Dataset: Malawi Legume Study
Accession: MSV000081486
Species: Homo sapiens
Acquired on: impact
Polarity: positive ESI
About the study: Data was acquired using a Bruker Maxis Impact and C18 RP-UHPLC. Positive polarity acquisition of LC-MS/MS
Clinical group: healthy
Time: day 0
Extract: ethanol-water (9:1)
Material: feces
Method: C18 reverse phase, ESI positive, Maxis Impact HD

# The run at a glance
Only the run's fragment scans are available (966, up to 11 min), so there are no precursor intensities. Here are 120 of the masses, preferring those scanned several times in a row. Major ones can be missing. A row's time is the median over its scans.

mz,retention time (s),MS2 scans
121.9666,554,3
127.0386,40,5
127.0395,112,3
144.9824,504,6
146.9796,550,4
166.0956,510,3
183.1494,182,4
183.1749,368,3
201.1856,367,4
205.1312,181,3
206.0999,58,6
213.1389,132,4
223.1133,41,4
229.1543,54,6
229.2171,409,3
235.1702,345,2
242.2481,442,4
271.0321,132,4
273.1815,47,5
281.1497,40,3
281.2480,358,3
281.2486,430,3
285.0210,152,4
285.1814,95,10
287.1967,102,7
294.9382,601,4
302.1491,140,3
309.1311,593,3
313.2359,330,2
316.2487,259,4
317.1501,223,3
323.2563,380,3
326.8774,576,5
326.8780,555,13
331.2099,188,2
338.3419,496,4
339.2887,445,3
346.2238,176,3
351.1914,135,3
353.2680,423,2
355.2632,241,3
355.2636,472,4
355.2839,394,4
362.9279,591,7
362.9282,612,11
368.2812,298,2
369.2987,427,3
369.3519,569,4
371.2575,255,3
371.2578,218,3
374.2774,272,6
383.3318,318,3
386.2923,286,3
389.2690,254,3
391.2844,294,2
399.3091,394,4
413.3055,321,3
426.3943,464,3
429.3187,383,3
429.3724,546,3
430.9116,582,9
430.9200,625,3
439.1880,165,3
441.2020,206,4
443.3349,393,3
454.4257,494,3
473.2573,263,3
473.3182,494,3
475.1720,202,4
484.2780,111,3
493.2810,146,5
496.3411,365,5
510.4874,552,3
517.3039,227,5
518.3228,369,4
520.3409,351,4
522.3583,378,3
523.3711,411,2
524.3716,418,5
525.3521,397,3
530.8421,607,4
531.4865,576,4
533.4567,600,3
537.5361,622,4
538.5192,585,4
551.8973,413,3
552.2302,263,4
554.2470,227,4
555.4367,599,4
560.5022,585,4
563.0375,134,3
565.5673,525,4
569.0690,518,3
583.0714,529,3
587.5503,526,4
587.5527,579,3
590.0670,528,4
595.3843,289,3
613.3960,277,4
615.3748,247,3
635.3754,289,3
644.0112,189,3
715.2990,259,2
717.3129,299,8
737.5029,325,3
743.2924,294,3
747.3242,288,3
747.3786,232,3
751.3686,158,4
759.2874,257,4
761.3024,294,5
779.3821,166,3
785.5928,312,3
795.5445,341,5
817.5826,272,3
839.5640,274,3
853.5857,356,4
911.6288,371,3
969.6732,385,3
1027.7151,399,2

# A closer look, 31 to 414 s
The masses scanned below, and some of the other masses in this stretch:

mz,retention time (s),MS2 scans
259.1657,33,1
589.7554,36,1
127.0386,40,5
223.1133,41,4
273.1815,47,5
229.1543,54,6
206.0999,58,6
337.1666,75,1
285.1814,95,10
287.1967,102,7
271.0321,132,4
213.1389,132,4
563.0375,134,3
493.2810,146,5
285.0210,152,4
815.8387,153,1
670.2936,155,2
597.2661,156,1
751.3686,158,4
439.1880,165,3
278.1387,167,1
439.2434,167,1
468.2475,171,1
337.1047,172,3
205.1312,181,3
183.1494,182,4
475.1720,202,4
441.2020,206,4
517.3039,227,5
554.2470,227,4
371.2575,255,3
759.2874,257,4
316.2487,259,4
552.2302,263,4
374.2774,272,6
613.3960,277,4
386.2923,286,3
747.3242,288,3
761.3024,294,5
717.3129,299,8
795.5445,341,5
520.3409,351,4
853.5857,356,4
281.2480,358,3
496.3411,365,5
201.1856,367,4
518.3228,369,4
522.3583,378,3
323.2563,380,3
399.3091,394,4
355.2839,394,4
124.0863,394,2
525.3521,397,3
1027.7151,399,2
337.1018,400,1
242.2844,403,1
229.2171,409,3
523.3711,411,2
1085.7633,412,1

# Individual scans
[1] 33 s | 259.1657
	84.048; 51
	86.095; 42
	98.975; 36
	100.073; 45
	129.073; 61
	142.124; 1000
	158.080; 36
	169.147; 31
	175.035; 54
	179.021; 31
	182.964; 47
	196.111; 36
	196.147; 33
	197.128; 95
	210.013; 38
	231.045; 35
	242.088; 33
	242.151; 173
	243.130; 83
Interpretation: Tentative composition C12H23N2O4+. The call may need more than this one scan. Confidence 0.56.
Peaks: 142.124: C8H16NO+; 197.128: C10H17N2O2+

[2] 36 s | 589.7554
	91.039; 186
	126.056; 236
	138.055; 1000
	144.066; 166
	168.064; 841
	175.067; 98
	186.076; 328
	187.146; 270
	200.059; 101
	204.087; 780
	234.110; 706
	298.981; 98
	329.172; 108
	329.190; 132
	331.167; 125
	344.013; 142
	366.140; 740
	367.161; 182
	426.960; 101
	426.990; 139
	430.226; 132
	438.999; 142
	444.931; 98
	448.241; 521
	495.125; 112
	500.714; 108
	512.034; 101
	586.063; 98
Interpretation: By mass alone: 144.066 C6H10NO3+, 126.056 C6H8NO2+, 91.039 C3H7O3+.

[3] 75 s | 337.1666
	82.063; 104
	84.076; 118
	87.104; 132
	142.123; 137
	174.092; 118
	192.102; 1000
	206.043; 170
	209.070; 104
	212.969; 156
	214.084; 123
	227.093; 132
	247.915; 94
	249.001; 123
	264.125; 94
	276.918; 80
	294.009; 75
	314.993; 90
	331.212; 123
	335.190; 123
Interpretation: Candidate ion formulas, none certain: C19H21N4O2+ 0.19.

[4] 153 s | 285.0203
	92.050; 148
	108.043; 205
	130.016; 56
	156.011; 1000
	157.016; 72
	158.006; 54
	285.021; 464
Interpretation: [M+H]+ of C10H9ClN4O2S, probably Sulfachloropyridazine, Nc1ccc(S(=O)(=O)Nc2ccc(Cl)nn2)cc1. Confidence 0.88. Class: Benzene and substituted derivatives.
Possible structures for C10H9ClN4O2S [M+H]+ (probability): Sulfachloropyridazine, Nc1ccc(S(=O)(=O)Nc2ccc(Cl)nn2)cc1 0.88; Sulfaclozine, Nc1ccc(S(=O)(=O)Nc2cncc(Cl)n2)cc1 0.04; something else 0.08
Peaks: 92.050: C6H6N+ from *c1ccc(N)cc1; 130.016: C4H5ClN3+ from *Nc1ccc(Cl)nn1; 156.011: C6H6NO2S+ from *S(=O)(=O)c1ccc(N)cc1; 285.021: precursor

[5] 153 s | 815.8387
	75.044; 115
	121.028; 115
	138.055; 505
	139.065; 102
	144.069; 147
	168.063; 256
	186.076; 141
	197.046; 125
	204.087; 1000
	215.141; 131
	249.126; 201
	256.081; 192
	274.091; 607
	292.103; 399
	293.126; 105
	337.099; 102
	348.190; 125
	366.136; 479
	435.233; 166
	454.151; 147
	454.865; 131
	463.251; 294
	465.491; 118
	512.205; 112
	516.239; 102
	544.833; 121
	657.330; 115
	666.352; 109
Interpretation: By mass alone: 75.044 C3H7O2+.

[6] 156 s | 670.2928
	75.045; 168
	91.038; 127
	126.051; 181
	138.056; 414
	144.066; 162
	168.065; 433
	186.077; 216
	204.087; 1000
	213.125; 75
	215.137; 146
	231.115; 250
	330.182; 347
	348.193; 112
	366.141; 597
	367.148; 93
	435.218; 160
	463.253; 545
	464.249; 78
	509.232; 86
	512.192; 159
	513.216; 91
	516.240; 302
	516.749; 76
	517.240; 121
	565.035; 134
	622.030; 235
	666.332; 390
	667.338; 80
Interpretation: Tentative composition C28H48NO17+. Confidence 0.57.
Peaks: 75.045: C3H7O2+; 91.038: C3H7O3+; 138.056: C7H8NO2+; 144.066: C6H10NO3+; 168.065: C8H10NO3+; 186.077: C8H12NO4+; 204.087: C8H14NO5+; 366.141: C14H24NO10+; 463.253: C22H39O10+; 464.249: C21H38NO10+; 513.216: C21H37O14+

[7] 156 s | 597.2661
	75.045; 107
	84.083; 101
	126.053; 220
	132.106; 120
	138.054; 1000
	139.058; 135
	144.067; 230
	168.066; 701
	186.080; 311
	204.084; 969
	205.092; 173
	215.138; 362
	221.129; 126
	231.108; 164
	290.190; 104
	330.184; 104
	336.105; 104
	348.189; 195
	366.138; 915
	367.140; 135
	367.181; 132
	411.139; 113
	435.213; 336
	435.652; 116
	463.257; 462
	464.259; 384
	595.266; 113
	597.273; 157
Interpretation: Tentative composition C28H41N2O12+. Confidence 0.55.
Peaks: 75.045: C3H7O2+; 138.054: C7H8NO2+; 144.067: C6H10NO3+; 168.066: C8H10NO3+; 215.138: C10H19N2O3+; 221.129: C12H17N2O2+; 290.190: C21H24N+; 366.138: C14H24NO10+; 411.139: C18H23N2O9+; 435.213: C22H31N2O7+

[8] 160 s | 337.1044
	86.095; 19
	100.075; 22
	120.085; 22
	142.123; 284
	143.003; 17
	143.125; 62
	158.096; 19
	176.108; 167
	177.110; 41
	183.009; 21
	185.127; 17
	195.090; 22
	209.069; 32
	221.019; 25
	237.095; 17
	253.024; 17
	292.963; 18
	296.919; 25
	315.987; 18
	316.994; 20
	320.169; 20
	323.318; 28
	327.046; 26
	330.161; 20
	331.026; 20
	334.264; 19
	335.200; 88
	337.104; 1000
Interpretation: Composition C18H18NaO5+; not identified further. Another ion of the same compound would help confirm this.

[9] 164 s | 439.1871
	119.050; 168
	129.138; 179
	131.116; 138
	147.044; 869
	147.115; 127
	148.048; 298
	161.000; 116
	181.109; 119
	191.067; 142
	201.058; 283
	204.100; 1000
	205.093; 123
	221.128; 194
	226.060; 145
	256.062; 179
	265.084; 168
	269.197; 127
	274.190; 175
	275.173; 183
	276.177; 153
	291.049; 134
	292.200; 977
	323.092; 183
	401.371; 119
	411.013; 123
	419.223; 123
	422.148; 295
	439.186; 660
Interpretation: Tentative composition C24H27N2O6+. This scan alone may not settle the call. Confidence 0.73.
Peaks: 119.050: C8H7O+; 129.138: C7H17N2+; 147.044: C9H7O2+; 191.067: C6H11N2O5+; 204.100: C12H14NO2+; 221.128: C12H17N2O2+; 256.062: C14H10NO4+; 323.092: C19H15O5+; 439.186: precursor

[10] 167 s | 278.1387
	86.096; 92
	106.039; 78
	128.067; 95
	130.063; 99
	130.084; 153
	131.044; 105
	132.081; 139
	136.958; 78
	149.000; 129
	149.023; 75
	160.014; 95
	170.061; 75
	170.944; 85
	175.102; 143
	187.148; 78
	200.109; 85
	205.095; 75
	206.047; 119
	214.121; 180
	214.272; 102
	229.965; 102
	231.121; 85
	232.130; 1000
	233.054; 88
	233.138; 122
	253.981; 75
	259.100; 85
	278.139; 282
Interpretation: Likely formula C15H19NO4 ([M+H]+, ion C15H20NO4+).

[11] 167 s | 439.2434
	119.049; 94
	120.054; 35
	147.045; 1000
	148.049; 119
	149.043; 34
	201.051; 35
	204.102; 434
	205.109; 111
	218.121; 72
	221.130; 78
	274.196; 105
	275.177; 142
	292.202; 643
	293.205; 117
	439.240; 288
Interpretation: [M+H]+ of C25H31N3O4; probably Dicoumaroyl Spermidine, O=C(C=Cc1ccc(O)cc1)NCCCCNCCCNC(=O)C=Cc1ccc(O)cc1 or a near isomer. The selected precursor is its M+1 isotope peak. Confidence 0.75.

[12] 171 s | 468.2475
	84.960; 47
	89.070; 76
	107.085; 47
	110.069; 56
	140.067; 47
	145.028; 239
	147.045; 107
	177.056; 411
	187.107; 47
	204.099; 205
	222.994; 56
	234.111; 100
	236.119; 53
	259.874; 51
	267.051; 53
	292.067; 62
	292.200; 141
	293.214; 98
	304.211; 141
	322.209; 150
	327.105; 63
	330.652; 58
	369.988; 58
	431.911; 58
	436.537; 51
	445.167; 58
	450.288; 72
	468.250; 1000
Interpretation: Likely formula C26H33N3O5 ([M+H]+, ion C26H34N3O5+). Confidence 0.74.
Possible structures for C26H33N3O5 [M+H]+ (probability): COc1cc(C=CC(=O)NCCCCNCCCNC(=O)C=Cc2ccc(O)cc2)ccc1O 0.15; COc1cc(C=CC(=O)N(CCCCN)CCCNC(=O)C=Cc2ccc(O)cc2)ccc1O 0.08; COc1cc(C=CC(=O)N(CCCN)CCCCNC(=O)C=Cc2ccc(O)cc2)ccc1O 0.08; COc1cc(C=CC(=O)NCCCNCCCCNC(=O)C=Cc2ccc(O)cc2)ccc1O 0.05; something else 0.64
Peaks: 89.070: C3H9N2O+; 107.085: C8H11+; 145.028: C9H5O2+; 147.045: C9H7O2+; 187.107: C8H15N2O3+; 236.119: C15H14N3+; 468.250: precursor

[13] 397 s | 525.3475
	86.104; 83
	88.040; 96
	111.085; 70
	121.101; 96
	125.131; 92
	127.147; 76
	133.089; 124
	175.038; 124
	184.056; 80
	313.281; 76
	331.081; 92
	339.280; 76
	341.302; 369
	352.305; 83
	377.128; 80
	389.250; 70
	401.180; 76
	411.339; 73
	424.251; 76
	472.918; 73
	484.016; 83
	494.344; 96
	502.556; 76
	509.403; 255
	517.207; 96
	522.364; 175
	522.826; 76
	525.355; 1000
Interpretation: By mass alone: 121.101 C9H13+, 88.040 C3H6NO2+.

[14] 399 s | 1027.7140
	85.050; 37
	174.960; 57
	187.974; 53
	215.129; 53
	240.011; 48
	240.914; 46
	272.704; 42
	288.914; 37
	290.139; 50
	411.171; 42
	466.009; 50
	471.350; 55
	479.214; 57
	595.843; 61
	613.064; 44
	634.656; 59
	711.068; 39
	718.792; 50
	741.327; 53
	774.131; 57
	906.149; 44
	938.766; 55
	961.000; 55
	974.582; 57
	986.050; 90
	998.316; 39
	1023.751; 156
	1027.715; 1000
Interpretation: Tentative composition C51H104NaO18+. Another ion of the same compound would help confirm this.

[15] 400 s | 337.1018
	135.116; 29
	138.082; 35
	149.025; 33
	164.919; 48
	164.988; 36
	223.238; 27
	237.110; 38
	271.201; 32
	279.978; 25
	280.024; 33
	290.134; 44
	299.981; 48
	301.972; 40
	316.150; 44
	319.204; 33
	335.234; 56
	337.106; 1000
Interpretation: Tentative composition C18H18NaO5+. Another ion of the same compound would help confirm this.

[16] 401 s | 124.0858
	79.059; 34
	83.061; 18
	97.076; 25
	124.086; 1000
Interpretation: Tentative composition C6H10N3+. Confidence 0.67.
Peaks: 83.061: C4H7N2+; 97.076: C5H9N2+; 124.086: precursor

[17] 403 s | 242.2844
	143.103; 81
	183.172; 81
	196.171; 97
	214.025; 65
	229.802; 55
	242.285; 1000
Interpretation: Composition C16H36N+; not identified further.

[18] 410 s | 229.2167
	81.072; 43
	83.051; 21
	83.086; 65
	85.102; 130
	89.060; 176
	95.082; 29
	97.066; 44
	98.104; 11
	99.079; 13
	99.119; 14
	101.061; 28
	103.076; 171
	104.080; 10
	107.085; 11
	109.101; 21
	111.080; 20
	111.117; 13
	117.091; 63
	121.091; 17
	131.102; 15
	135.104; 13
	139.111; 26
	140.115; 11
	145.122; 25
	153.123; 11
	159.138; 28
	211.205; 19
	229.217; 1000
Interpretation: Likely formula C14H28O2 ([M+H]+, ion C14H29O2+). Confidence 0.97. Class: Fatty Acyls.
Peaks: 83.086: C6H11+; 85.102: C6H13+; 101.061: C5H9O2+; 103.076: C5H11O2+; 107.085: C8H11+; 109.101: C8H13+; 111.080: C7H11O+; 111.117: C8H15+; 117.091: C6H13O2+; 145.122: C8H17O2+; 159.138: C9H19O2+; 211.205: C14H27O+; 229.217: precursor

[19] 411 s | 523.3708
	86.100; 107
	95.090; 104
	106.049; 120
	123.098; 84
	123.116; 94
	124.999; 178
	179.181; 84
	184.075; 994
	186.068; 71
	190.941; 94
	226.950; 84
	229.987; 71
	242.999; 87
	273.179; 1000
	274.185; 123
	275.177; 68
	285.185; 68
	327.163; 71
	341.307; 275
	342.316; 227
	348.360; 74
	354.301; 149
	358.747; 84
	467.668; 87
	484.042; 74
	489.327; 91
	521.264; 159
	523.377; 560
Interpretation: By mass alone: 123.116 C9H15+, 106.049 C3H8NO3+.

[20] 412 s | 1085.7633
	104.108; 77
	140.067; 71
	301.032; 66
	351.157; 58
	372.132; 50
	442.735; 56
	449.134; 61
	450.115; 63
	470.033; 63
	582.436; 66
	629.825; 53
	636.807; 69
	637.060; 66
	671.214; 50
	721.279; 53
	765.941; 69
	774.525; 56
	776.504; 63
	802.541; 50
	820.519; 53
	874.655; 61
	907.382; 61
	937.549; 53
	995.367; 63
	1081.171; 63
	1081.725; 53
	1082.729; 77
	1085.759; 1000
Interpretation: Tentative composition C54H110NaO19+. Another ion of the same compound would help confirm this.

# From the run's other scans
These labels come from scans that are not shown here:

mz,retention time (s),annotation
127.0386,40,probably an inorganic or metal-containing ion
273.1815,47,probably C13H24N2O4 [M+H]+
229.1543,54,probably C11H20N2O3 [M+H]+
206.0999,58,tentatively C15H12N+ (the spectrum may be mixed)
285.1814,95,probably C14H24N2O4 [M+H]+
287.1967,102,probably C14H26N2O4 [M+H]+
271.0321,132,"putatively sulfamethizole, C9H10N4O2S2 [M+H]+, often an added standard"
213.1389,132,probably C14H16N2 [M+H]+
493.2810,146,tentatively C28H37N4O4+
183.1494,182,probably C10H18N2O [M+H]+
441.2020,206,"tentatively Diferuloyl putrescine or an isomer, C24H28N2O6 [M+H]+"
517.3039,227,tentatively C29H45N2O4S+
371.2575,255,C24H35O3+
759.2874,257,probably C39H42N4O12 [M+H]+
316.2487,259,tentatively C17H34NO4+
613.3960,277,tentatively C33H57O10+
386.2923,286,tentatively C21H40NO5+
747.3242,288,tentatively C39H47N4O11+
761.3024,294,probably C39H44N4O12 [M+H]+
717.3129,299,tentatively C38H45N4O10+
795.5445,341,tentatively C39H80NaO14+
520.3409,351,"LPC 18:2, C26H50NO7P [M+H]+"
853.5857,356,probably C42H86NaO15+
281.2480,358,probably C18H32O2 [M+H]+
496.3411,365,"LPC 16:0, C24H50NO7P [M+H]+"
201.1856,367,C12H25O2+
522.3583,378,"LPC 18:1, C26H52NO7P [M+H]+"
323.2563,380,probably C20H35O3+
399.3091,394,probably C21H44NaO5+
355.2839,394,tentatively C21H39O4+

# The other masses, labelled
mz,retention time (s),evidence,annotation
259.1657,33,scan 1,tentatively C12H23N2O4+
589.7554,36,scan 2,unlabelled
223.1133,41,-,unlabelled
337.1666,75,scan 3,unlabelled
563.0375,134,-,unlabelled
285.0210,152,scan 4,"likely Sulfachloropyridazine, C10H9ClN4O2S [M+H]+, often an added standard"
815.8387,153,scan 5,unlabelled
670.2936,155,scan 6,tentatively C28H48NO17+
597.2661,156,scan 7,tentatively C28H41N2O12+
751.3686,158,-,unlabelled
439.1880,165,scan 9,tentatively C24H27N2O6+
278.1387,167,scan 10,probably C15H19NO4 [M+H]+
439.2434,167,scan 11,perhaps an isotope peak of C25H32N3O4+
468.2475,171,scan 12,probably C26H33N3O5 [M+H]+
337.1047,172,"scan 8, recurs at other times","probably C18H18NaO5+ (perhaps background, or a peak's tail)"
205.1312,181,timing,probably [M+Na]+ of the molecule that gives 183.1494 (C10H18N2O)
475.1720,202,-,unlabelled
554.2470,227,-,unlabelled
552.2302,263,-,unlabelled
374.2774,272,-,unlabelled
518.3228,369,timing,probably [M+Na]+ of the molecule that gives 496.3411 (LPC 16:0)
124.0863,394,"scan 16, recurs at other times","tentatively C6H10N3+ (perhaps background, or a peak's tail)"
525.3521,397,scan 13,unlabelled
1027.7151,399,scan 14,tentatively C51H104NaO18+
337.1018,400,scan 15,tentatively C18H18NaO5+
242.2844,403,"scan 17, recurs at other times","probably C16H36N+ (perhaps background, or a peak's tail)"
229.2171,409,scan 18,probably C14H28O2 [M+H]+
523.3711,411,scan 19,unlabelled
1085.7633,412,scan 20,tentatively C54H110NaO19+

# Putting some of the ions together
- At 182 s, 2 masses probably come from one molecule, C10H18N2O: 183.1494 [M+H]+ and 205.1312 [M+Na]+.
- At 365 s, 2 masses probably come from one molecule, LPC 16:0 (C24H50NO7P): 496.3411 [M+H]+ and 518.3228 [M+Na]+.